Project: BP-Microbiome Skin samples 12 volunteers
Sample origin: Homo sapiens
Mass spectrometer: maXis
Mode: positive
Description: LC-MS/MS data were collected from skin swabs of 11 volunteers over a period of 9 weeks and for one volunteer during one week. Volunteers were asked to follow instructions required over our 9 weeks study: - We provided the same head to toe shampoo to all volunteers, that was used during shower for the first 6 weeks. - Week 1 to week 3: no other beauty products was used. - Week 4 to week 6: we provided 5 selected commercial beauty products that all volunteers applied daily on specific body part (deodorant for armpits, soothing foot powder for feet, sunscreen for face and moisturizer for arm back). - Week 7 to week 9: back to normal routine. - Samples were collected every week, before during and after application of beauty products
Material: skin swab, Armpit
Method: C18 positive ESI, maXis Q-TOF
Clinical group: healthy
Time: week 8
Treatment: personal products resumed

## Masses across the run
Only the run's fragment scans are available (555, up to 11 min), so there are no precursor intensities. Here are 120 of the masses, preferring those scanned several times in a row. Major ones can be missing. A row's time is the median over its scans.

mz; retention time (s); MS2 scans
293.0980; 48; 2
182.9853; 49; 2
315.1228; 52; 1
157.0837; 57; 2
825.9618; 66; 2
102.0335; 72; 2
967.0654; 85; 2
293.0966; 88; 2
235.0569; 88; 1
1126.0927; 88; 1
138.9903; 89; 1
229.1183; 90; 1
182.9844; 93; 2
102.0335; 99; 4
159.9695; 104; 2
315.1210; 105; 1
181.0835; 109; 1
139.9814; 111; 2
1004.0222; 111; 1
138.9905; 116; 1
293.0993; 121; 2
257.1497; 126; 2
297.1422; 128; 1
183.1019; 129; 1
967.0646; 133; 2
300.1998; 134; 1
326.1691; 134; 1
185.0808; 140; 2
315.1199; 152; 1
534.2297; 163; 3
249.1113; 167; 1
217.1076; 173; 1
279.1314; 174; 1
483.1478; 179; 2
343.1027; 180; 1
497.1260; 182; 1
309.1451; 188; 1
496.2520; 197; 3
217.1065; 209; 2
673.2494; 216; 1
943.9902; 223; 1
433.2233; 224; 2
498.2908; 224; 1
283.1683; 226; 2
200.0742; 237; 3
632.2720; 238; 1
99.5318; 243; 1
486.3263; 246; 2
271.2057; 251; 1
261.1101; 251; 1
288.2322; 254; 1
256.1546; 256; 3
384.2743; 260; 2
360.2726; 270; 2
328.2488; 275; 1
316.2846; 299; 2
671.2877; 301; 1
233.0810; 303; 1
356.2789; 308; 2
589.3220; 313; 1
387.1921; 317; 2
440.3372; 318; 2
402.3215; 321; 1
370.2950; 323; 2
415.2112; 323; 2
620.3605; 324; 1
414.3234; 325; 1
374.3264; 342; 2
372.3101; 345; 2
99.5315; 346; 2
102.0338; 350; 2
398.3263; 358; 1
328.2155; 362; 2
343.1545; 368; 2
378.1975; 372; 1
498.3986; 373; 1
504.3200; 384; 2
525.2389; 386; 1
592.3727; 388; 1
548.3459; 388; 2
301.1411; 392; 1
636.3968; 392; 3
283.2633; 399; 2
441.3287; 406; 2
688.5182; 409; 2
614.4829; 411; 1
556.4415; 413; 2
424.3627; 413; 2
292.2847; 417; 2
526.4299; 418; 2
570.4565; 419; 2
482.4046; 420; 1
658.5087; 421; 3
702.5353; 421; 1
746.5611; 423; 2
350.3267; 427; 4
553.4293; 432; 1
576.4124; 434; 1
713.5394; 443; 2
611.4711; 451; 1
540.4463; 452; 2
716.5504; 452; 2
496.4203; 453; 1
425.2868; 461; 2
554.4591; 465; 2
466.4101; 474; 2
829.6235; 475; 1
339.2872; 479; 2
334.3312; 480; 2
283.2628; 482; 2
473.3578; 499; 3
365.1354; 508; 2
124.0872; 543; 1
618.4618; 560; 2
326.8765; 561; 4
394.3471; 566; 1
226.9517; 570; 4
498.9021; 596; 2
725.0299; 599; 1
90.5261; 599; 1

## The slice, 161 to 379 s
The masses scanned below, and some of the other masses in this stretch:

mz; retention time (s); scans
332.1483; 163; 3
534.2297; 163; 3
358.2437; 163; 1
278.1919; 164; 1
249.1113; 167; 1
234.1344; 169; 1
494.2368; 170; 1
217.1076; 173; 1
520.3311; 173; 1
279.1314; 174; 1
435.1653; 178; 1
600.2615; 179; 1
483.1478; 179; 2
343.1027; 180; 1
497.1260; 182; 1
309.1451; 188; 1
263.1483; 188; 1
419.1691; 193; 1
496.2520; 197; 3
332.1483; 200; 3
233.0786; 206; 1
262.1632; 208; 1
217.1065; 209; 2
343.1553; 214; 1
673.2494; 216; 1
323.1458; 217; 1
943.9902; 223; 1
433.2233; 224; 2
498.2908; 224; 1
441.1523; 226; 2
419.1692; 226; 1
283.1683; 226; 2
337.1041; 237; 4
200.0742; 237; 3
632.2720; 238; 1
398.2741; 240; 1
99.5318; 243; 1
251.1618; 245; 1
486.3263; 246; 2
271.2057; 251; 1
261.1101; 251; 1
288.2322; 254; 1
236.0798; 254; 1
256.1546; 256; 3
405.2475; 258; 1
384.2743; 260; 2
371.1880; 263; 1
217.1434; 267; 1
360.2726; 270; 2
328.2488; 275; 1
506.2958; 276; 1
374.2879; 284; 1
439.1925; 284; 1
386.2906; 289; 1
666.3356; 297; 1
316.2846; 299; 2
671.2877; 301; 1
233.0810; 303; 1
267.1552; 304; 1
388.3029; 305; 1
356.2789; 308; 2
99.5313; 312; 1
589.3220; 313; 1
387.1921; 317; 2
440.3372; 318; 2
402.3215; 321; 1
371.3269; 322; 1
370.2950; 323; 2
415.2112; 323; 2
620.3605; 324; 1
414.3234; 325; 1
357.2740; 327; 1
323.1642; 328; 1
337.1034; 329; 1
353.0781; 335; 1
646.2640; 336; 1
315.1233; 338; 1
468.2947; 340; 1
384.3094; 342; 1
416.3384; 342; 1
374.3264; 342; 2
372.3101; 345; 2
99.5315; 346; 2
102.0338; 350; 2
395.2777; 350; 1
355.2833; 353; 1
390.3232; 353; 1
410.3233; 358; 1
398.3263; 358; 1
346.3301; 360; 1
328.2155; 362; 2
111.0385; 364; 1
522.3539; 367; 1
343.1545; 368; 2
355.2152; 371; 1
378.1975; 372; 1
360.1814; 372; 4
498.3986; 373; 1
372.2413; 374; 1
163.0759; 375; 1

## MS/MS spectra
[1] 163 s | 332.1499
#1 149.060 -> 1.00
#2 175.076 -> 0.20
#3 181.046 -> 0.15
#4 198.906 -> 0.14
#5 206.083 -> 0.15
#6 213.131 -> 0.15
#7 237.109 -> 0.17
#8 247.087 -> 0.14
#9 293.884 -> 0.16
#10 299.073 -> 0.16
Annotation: Best ion formula, uncertain: C18H22NO5+. Much of the strong signal is not assigned to this ion.

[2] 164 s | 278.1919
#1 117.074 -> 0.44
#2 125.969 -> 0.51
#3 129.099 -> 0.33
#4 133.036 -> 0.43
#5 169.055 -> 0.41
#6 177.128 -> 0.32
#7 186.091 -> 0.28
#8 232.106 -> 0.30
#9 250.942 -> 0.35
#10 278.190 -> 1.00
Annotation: Best ion formula, uncertain: C20H24N+. This scan alone may not settle the call. Much of the strong signal is not assigned to this ion.

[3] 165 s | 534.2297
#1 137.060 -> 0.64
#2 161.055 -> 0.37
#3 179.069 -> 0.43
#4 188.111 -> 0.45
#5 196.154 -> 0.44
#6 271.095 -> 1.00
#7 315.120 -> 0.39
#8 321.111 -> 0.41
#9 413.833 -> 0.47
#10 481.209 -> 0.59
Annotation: Best ion formula, uncertain: C27H36NO10+. The call may need more than this one scan.
Annotated peaks:
  137.060 C8H9O2+
  179.069 C10H11O3+
  271.095 C16H15O4+
  315.120 C18H19O5+
  481.209 C24H33O10+ (loss of C3H3N)

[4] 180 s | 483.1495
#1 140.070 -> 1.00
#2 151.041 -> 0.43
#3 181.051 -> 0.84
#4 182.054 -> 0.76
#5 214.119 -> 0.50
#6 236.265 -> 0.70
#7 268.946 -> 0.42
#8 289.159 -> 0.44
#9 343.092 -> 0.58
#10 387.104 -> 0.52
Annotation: Composition C22H27O12+; not identified further. This scan alone may not settle the call. Much of the strong signal is not assigned to this ion.

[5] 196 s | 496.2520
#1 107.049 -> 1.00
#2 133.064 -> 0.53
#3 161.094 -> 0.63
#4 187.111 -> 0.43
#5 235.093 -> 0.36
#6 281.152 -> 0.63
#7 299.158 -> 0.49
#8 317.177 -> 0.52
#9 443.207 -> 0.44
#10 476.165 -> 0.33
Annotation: Best ion formula, uncertain: C25H38NO9+. This scan alone may not settle the call.
Annotated peaks:
  107.049 C7H7O+
  133.064 C9H9O+
  161.094 C11H13O+
  187.111 C13H15O+
  443.207 C25H31O7+ (loss of 2 H2O + NH3)

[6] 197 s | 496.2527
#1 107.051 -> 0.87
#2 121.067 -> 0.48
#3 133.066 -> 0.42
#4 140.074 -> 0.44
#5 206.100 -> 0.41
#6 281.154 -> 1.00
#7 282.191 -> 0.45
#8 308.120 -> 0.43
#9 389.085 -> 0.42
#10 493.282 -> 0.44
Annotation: Best ion formula, uncertain: C25H38NO9+. This scan alone may not settle the call. Much of the strong signal is not assigned to this ion.

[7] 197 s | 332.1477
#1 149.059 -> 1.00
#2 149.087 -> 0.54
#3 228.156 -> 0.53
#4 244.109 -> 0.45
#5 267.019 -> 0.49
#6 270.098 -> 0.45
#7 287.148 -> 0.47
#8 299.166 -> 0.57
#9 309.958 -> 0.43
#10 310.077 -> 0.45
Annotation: Best ion formula, uncertain: C18H22NO5+. This scan alone may not settle the call. Much of the strong signal is not assigned to this ion.

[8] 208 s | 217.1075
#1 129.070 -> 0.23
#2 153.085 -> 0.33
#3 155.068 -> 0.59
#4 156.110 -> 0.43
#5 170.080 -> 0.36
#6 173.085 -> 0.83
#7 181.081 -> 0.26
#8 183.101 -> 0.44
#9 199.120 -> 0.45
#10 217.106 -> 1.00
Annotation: Best ion formula, uncertain: C10H17O5+. May be an in-source fragment. Much of the strong signal is not assigned to this ion.

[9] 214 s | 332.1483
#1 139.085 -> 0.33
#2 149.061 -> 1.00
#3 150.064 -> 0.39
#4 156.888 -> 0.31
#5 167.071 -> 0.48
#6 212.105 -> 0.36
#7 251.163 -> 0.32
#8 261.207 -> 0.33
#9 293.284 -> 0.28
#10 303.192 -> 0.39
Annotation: Best ion formula, uncertain: C18H22NO5+. This scan alone may not settle the call. Much of the strong signal is not assigned to this ion.

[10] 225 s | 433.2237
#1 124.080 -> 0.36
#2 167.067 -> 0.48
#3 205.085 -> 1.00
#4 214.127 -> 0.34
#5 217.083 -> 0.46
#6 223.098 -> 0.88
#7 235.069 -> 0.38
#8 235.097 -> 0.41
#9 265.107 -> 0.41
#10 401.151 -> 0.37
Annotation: Best ion formula, uncertain: C24H33O7+. This scan alone may not settle the call. Much of the strong signal is not assigned to this ion.

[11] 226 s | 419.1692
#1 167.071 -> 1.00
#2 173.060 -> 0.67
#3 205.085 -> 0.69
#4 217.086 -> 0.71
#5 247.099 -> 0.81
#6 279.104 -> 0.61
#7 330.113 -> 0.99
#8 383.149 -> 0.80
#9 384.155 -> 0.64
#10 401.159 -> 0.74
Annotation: [M+H]+ of C22H26O8; best candidate, uncertain: syringaresinol, COc1cc(C2OCC3C(c4cc(OC)c(O)c(OC)c4)OCC23)cc(OC)c1O. Much of the strong signal is not assigned to this ion.

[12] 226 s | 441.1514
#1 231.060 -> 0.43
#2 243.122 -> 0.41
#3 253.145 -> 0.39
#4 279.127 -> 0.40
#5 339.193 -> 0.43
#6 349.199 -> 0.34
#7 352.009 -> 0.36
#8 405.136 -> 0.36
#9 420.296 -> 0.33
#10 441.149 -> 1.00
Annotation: Elutes with scan 11, and the two masses fit one molecule, C22H26O8, as [M+H]+ there and [M+Na]+ here. The ion is then C22H26NaO8+.

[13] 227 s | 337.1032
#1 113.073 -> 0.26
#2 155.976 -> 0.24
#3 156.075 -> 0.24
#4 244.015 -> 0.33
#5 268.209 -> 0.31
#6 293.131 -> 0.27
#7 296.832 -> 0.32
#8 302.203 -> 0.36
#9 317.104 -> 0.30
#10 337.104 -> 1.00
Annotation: Best ion formula, uncertain: C18H18NaO5+. This ion alone may not settle the call. Much of the strong signal is not assigned to this ion.

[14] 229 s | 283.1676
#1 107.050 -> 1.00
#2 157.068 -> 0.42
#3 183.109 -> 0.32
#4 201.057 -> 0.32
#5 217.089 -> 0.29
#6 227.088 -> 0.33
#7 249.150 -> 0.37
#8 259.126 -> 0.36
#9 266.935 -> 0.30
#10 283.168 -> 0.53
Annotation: Best ion formula, uncertain: C19H23O2+. This scan alone may not settle the call. Much of the strong signal is not assigned to this ion.

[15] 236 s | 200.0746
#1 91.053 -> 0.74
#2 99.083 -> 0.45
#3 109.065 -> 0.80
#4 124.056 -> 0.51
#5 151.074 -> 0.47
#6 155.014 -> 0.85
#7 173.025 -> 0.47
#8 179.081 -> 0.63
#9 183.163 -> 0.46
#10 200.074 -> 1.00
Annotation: Best ion formula, uncertain: C9H14NO2S+. Much of the strong signal is not assigned to this ion.

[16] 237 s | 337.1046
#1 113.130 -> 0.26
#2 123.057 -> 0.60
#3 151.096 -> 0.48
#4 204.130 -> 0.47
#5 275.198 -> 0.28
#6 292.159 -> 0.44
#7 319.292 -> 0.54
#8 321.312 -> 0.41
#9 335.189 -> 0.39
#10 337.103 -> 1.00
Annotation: Best ion formula, uncertain: C18H18NaO5+. This ion alone may not settle the call. Much of the strong signal is not assigned to this ion.

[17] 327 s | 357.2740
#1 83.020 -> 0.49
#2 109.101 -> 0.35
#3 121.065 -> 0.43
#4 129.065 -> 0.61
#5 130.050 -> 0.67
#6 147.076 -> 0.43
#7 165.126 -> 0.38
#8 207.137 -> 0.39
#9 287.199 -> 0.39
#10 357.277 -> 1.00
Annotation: [M+H]+ of C19H36N2O4; a weak lead is Gln-C14:0, CCCCCCCCCCCCCC(=O)NC(CCC(N)=O)C(=O)O or something close to it.

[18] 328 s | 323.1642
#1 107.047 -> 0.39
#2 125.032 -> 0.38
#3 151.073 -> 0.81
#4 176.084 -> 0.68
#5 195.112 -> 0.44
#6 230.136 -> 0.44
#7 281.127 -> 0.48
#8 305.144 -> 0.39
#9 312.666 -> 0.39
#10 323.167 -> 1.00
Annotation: Composition C21H23O3+; not identified further. This scan alone may not settle the call. Much of the strong signal is not assigned to this ion.

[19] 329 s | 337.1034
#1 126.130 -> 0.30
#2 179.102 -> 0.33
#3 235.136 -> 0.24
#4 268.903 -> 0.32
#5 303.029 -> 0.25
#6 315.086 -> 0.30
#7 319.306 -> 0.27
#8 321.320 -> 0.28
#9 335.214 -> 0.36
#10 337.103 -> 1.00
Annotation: Composition C18H18NaO5+; not identified further. This ion alone may not settle the call. Much of the strong signal is not assigned to this ion.

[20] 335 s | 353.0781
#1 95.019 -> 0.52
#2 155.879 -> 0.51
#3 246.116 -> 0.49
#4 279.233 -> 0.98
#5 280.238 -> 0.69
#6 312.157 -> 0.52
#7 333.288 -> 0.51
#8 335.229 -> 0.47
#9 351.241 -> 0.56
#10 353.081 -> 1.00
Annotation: Best ion formula, uncertain: C18H18KO5+. This ion alone may not settle the call. Much of the strong signal is not assigned to this ion.

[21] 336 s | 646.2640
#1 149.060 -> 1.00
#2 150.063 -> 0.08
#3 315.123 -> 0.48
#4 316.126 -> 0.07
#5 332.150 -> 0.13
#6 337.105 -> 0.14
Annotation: Likely Diethylene glycol dibenzoate, O=C(OCCOCCOC(=O)c1ccccc1)c1ccccc1 (C18H18O5, [2M+NH4]+). This ion alone may not settle the call.
Annotated peaks:
  149.060 C9H9O2+ (*CCOC(=O)c1ccccc1)
  315.123 C18H19O5+
  332.150 C18H22NO5+
  337.105 C20H17O5+

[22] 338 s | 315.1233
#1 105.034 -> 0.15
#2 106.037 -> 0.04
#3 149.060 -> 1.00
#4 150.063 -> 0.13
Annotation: Elutes with scan 21, and together they fit one molecule, C18H18O5, as [2M+NH4]+ there and [M+H]+ here. Likely Diethylene glycol dibenzoate, O=C(OCCOCCOC(=O)c1ccccc1)c1ccccc1 (C18H18O5, [M+H]+). This scan alone may not settle the call.
Ranked candidates for C18H18O5 [M+H]+:
  Diethylene glycol dibenzoate, O=C(OCCOCCOC(=O)c1ccccc1)c1ccccc1: 87%
  something else: 13%
Annotated peaks:
  105.034 C7H5O+ benzoyl
  149.060 C9H9O2+ (*CCOC(=O)c1ccccc1)

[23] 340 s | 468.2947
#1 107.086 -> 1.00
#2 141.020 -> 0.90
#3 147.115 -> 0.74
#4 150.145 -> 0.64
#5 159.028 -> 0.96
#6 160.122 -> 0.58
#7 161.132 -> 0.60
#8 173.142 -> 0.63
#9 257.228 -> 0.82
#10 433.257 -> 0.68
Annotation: Best ion formula, uncertain: C25H42NO7+. This scan alone may not settle the call. Much of the strong signal is not assigned to this ion.

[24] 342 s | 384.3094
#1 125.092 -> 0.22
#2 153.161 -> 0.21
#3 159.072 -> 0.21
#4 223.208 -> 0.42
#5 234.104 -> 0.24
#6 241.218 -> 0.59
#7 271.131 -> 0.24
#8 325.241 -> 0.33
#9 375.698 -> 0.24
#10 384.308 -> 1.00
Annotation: Best ion formula, uncertain: C22H42NO4+. This scan alone may not settle the call. Much of the strong signal is not assigned to this ion.

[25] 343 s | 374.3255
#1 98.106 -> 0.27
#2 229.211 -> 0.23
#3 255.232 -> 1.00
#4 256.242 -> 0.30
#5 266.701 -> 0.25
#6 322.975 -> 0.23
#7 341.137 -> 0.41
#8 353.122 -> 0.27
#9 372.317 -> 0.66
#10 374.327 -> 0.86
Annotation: Best ion formula, uncertain: C21H44NO4+. This scan alone may not settle the call. Much of the strong signal is not assigned to this ion.

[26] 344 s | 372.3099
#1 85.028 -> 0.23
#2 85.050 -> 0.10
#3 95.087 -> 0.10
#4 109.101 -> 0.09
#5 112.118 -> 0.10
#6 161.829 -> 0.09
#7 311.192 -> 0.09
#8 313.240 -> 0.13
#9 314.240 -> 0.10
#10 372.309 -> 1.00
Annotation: Best ion formula, uncertain: C21H42NO4+. This scan alone may not settle the call.

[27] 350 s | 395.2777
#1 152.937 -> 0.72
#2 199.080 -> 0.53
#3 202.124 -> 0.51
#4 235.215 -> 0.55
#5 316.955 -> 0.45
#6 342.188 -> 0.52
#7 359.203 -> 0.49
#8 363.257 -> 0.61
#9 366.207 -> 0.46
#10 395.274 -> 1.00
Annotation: Best ion formula, uncertain: C21H40NaO5+. This ion alone may not settle the call. Much of the strong signal is not assigned to this ion.

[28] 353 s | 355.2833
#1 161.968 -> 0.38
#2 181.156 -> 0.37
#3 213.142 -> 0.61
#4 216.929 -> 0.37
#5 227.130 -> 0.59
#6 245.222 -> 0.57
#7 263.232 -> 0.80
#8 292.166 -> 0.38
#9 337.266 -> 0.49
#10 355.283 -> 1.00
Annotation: Best ion formula, uncertain: C21H39O4+. Much of the strong signal is not assigned to this ion.

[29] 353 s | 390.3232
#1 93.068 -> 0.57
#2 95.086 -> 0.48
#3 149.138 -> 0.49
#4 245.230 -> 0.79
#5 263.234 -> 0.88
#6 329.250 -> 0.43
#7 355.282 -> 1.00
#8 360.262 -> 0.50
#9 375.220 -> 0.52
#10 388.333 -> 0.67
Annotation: Best ion formula, uncertain: C21H44NO5+. This ion alone may not settle the call. Much of the strong signal is not assigned to this ion.

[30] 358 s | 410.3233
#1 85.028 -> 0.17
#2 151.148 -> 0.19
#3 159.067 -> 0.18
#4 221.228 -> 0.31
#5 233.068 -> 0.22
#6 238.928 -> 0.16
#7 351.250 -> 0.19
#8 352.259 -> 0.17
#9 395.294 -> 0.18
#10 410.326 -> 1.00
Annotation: Best ion formula, uncertain: C24H44NO4+. This scan alone may not settle the call.

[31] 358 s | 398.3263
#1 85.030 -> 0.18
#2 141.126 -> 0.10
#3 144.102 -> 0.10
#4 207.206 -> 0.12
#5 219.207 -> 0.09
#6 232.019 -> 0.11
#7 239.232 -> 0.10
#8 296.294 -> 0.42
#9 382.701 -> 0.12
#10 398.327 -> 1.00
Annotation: Best ion formula, uncertain: C23H44NO4+.

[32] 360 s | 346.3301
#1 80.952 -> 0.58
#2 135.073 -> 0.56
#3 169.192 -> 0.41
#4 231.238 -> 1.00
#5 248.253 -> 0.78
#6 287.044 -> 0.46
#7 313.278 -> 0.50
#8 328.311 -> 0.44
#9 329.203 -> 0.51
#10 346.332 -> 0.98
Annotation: Composition C20H44NO3+; not identified further. This scan alone may not settle the call. Much of the strong signal is not assigned to this ion.

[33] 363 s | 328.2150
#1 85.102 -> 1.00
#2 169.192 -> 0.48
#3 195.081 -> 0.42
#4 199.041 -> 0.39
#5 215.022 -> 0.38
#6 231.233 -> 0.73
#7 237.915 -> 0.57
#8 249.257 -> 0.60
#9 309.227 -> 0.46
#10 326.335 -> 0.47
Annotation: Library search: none. No confident formula. Low-mass fragments fit 85.102 C6H13+.

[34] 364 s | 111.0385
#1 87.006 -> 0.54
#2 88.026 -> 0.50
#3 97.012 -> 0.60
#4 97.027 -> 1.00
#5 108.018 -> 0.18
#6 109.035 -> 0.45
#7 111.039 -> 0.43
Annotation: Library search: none. No confident formula.

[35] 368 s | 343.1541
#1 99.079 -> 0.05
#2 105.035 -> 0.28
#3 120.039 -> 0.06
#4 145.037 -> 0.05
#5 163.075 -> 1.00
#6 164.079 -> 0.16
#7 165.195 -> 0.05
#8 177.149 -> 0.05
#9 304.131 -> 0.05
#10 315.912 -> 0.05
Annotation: [M+H]+ of C20H22O5; best candidate, uncertain: Di(propylene glycol) dibenzoate, CC(COCC(C)OC(=O)c1ccccc1)OC(=O)c1ccccc1. This scan alone may not settle the call.
Ranked candidates for C20H22O5 [M+H]+:
  Di(propylene glycol) dibenzoate, CC(COCC(C)OC(=O)c1ccccc1)OC(=O)c1ccccc1: 56%
  2-(2-benzoyloxypropoxy)propyl benzoate, CC(COC(=O)c1ccccc1)OCC(C)OC(=O)c1ccccc1: 7%
  3-(3-benzoyloxypropoxy)propyl benzoate, O=C(OCCCOCCCOC(=O)c1ccccc1)c1ccccc1: 5%
  something else: 32%
Annotated peaks:
  105.035 C7H5O+
  163.075 C10H11O2+

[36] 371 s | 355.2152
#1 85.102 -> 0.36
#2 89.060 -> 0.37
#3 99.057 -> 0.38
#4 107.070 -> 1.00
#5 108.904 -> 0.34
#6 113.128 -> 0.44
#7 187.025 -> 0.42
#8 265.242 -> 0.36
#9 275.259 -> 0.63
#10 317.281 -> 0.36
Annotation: Best ion formula, uncertain: C16H35O6S+. Much of the strong signal is not assigned to this ion.

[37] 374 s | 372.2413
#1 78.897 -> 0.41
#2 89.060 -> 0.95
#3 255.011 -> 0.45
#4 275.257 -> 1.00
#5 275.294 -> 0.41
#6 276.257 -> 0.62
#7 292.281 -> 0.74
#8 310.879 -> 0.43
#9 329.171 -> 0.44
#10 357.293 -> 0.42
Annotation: Composition C16H38NO6S+; not identified further. This scan alone may not settle the call. Much of the strong signal is not assigned to this ion.

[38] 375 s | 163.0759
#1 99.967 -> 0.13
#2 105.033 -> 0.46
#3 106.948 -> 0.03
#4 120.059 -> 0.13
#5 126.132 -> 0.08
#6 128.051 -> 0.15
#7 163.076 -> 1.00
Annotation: Likely formula C10H10O2 ([M+H]+, ion C10H11O2+).

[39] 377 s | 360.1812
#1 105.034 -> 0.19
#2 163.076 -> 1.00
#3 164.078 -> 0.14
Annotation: [M+NH4]+ of C20H22O5; best candidate, uncertain: Di(propylene glycol) dibenzoate, CC(COCC(C)OC(=O)c1ccccc1)OC(=O)c1ccccc1. Likely class: Benzene and substituted derivatives.
Ranked candidates for C20H22O5 [M+NH4]+:
  Di(propylene glycol) dibenzoate, CC(COCC(C)OC(=O)c1ccccc1)OC(=O)c1ccccc1: 63%
  2-(2-benzoyloxypropoxy)propyl benzoate, CC(COC(=O)c1ccccc1)OCC(C)OC(=O)c1ccccc1: 14%
  2-(1-benzoyloxypropan-2-yloxy)propyl benzoate, CC(COC(=O)c1ccccc1)OC(C)COC(=O)c1ccccc1: 6%
  3-(3-benzoyloxypropoxy)propyl benzoate, O=C(OCCCOCCCOC(=O)c1ccccc1)c1ccccc1: 4%
  something else: 13%
Annotated peaks:
  105.034 C7H5O+
  163.076 C10H11O2+

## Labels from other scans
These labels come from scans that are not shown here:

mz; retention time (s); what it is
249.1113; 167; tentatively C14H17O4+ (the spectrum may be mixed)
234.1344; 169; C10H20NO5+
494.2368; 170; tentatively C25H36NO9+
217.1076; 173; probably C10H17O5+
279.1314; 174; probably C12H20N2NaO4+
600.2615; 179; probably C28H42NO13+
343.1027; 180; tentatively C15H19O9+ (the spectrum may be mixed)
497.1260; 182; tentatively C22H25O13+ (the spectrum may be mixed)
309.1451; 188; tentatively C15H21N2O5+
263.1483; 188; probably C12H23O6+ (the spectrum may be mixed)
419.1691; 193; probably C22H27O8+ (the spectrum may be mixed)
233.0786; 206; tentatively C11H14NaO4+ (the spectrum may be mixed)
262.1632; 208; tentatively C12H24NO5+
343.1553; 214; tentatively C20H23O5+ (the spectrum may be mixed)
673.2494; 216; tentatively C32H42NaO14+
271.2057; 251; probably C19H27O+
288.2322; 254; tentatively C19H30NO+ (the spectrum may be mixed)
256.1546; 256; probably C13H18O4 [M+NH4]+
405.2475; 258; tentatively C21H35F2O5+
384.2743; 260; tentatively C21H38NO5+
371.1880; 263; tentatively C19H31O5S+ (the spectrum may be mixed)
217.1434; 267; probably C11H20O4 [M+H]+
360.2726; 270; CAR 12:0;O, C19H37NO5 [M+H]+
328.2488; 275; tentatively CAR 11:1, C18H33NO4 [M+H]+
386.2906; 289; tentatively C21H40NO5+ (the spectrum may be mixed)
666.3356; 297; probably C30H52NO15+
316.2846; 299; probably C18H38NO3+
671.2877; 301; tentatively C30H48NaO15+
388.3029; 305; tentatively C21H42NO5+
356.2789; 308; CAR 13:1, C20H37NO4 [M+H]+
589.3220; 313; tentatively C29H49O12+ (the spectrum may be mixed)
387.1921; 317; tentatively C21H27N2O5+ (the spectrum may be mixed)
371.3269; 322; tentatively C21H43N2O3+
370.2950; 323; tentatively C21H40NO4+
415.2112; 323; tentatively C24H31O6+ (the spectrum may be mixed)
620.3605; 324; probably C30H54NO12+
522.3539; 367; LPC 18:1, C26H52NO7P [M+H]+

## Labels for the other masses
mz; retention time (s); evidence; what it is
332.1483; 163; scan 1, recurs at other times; tentatively C18H22NO5+ (the spectrum may be mixed) (perhaps background, or a peak's tail)
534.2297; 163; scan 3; tentatively C27H36NO10+
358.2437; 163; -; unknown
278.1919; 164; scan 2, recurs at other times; tentatively C20H24N+ (the spectrum may be mixed) (perhaps background, or a peak's tail)
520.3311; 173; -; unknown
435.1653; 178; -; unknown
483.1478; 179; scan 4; probably C22H27O12+ (the spectrum may be mixed)
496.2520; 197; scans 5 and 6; tentatively C25H38NO9+
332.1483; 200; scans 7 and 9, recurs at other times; tentatively C18H22NO5+ (the spectrum may be mixed) (perhaps background, or a peak's tail)
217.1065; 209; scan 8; tentatively C10H17O5+ (the spectrum may be mixed)
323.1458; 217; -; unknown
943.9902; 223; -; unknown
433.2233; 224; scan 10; tentatively C24H33O7+ (the spectrum may be mixed)
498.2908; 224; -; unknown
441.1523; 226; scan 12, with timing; probably [M+Na]+ of the molecule that gives 419.1692 (tentatively syringaresinol)
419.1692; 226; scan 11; tentatively syringaresinol, C22H26O8 [M+H]+ (the spectrum may be mixed)
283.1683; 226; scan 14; tentatively C19H23O2+ (the spectrum may be mixed)
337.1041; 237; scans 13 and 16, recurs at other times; tentatively C18H18NaO5+ (the spectrum may be mixed) (perhaps background, or a peak's tail)
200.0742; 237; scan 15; tentatively C9H14NO2S+ (the spectrum may be mixed)
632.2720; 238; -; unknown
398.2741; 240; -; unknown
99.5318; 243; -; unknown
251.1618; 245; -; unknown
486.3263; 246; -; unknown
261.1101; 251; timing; probably [M+Na]+ of the molecule that gives 256.1546 (C13H18O4)
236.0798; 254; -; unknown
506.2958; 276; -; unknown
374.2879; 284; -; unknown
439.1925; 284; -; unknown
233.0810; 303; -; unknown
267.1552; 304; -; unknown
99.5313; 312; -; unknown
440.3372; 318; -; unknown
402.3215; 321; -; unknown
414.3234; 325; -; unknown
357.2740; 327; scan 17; tentatively Gln-C14:0 or an isomer, C19H36N2O4 [M+H]+
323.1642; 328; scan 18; probably C21H23O3+ (the spectrum may be mixed)
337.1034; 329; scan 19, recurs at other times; probably C18H18NaO5+ (the spectrum may be mixed) (perhaps background, or a peak's tail)
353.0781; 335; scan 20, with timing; probably [M+K]+ of the molecule that gives 315.1233 (likely Diethylene glycol dibenzoate), usually a lab contaminant
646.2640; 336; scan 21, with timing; probably [2M+NH4]+ of the molecule that gives 315.1233 (likely Diethylene glycol dibenzoate), usually a lab contaminant
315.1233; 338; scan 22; likely Diethylene glycol dibenzoate, C18H18O5 [M+H]+, usually a lab contaminant
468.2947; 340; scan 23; tentatively C25H42NO7+ (the spectrum may be mixed)
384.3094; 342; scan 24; tentatively C22H42NO4+ (the spectrum may be mixed)
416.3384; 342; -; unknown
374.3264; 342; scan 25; tentatively C21H44NO4+ (the spectrum may be mixed)
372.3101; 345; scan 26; tentatively C21H42NO4+
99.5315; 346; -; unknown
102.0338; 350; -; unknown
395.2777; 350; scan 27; tentatively C21H40NaO5+ (the spectrum may be mixed)
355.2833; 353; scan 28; tentatively C21H39O4+ (the spectrum may be mixed)
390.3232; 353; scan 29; tentatively C21H44NO5+ (the spectrum may be mixed)
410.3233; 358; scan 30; tentatively C24H44NO4+
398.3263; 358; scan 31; tentatively C23H44NO4+
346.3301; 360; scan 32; probably C20H44NO3+ (the spectrum may be mixed)
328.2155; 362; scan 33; unknown
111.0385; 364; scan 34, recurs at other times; unknown (perhaps background, or a peak's tail)
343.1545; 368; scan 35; tentatively Di(propylene glycol) dibenzoate, C20H22O5 [M+H]+, usually a lab contaminant
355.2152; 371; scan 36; tentatively C16H35O6S+ (the spectrum may be mixed)
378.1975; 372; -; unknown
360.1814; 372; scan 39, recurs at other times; tentatively Di(propylene glycol) dibenzoate, C20H22O5 [M+NH4]+, usually a lab contaminant (perhaps background, or a peak's tail)
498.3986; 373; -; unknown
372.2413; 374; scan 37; probably C16H38NO6S+ (the spectrum may be mixed)
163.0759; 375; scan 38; probably C10H10O2 [M+H]+

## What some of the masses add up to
- At 226 s, 2 masses probably come from one molecule, tentatively syringaresinol (C22H26O8): 419.1692 [M+H]+ and 441.1523 [M+Na]+.
- At 256 s, 2 masses probably come from one molecule, C13H18O4: 256.1546 [M+NH4]+ and 261.1101 [M+Na]+.
- At 338 s, 3 masses probably come from one molecule, likely Diethylene glycol dibenzoate (C18H18O5), usually a lab contaminant: 315.1233 [M+H]+, 353.0781 [M+K]+ and 646.2640 [2M+NH4]+.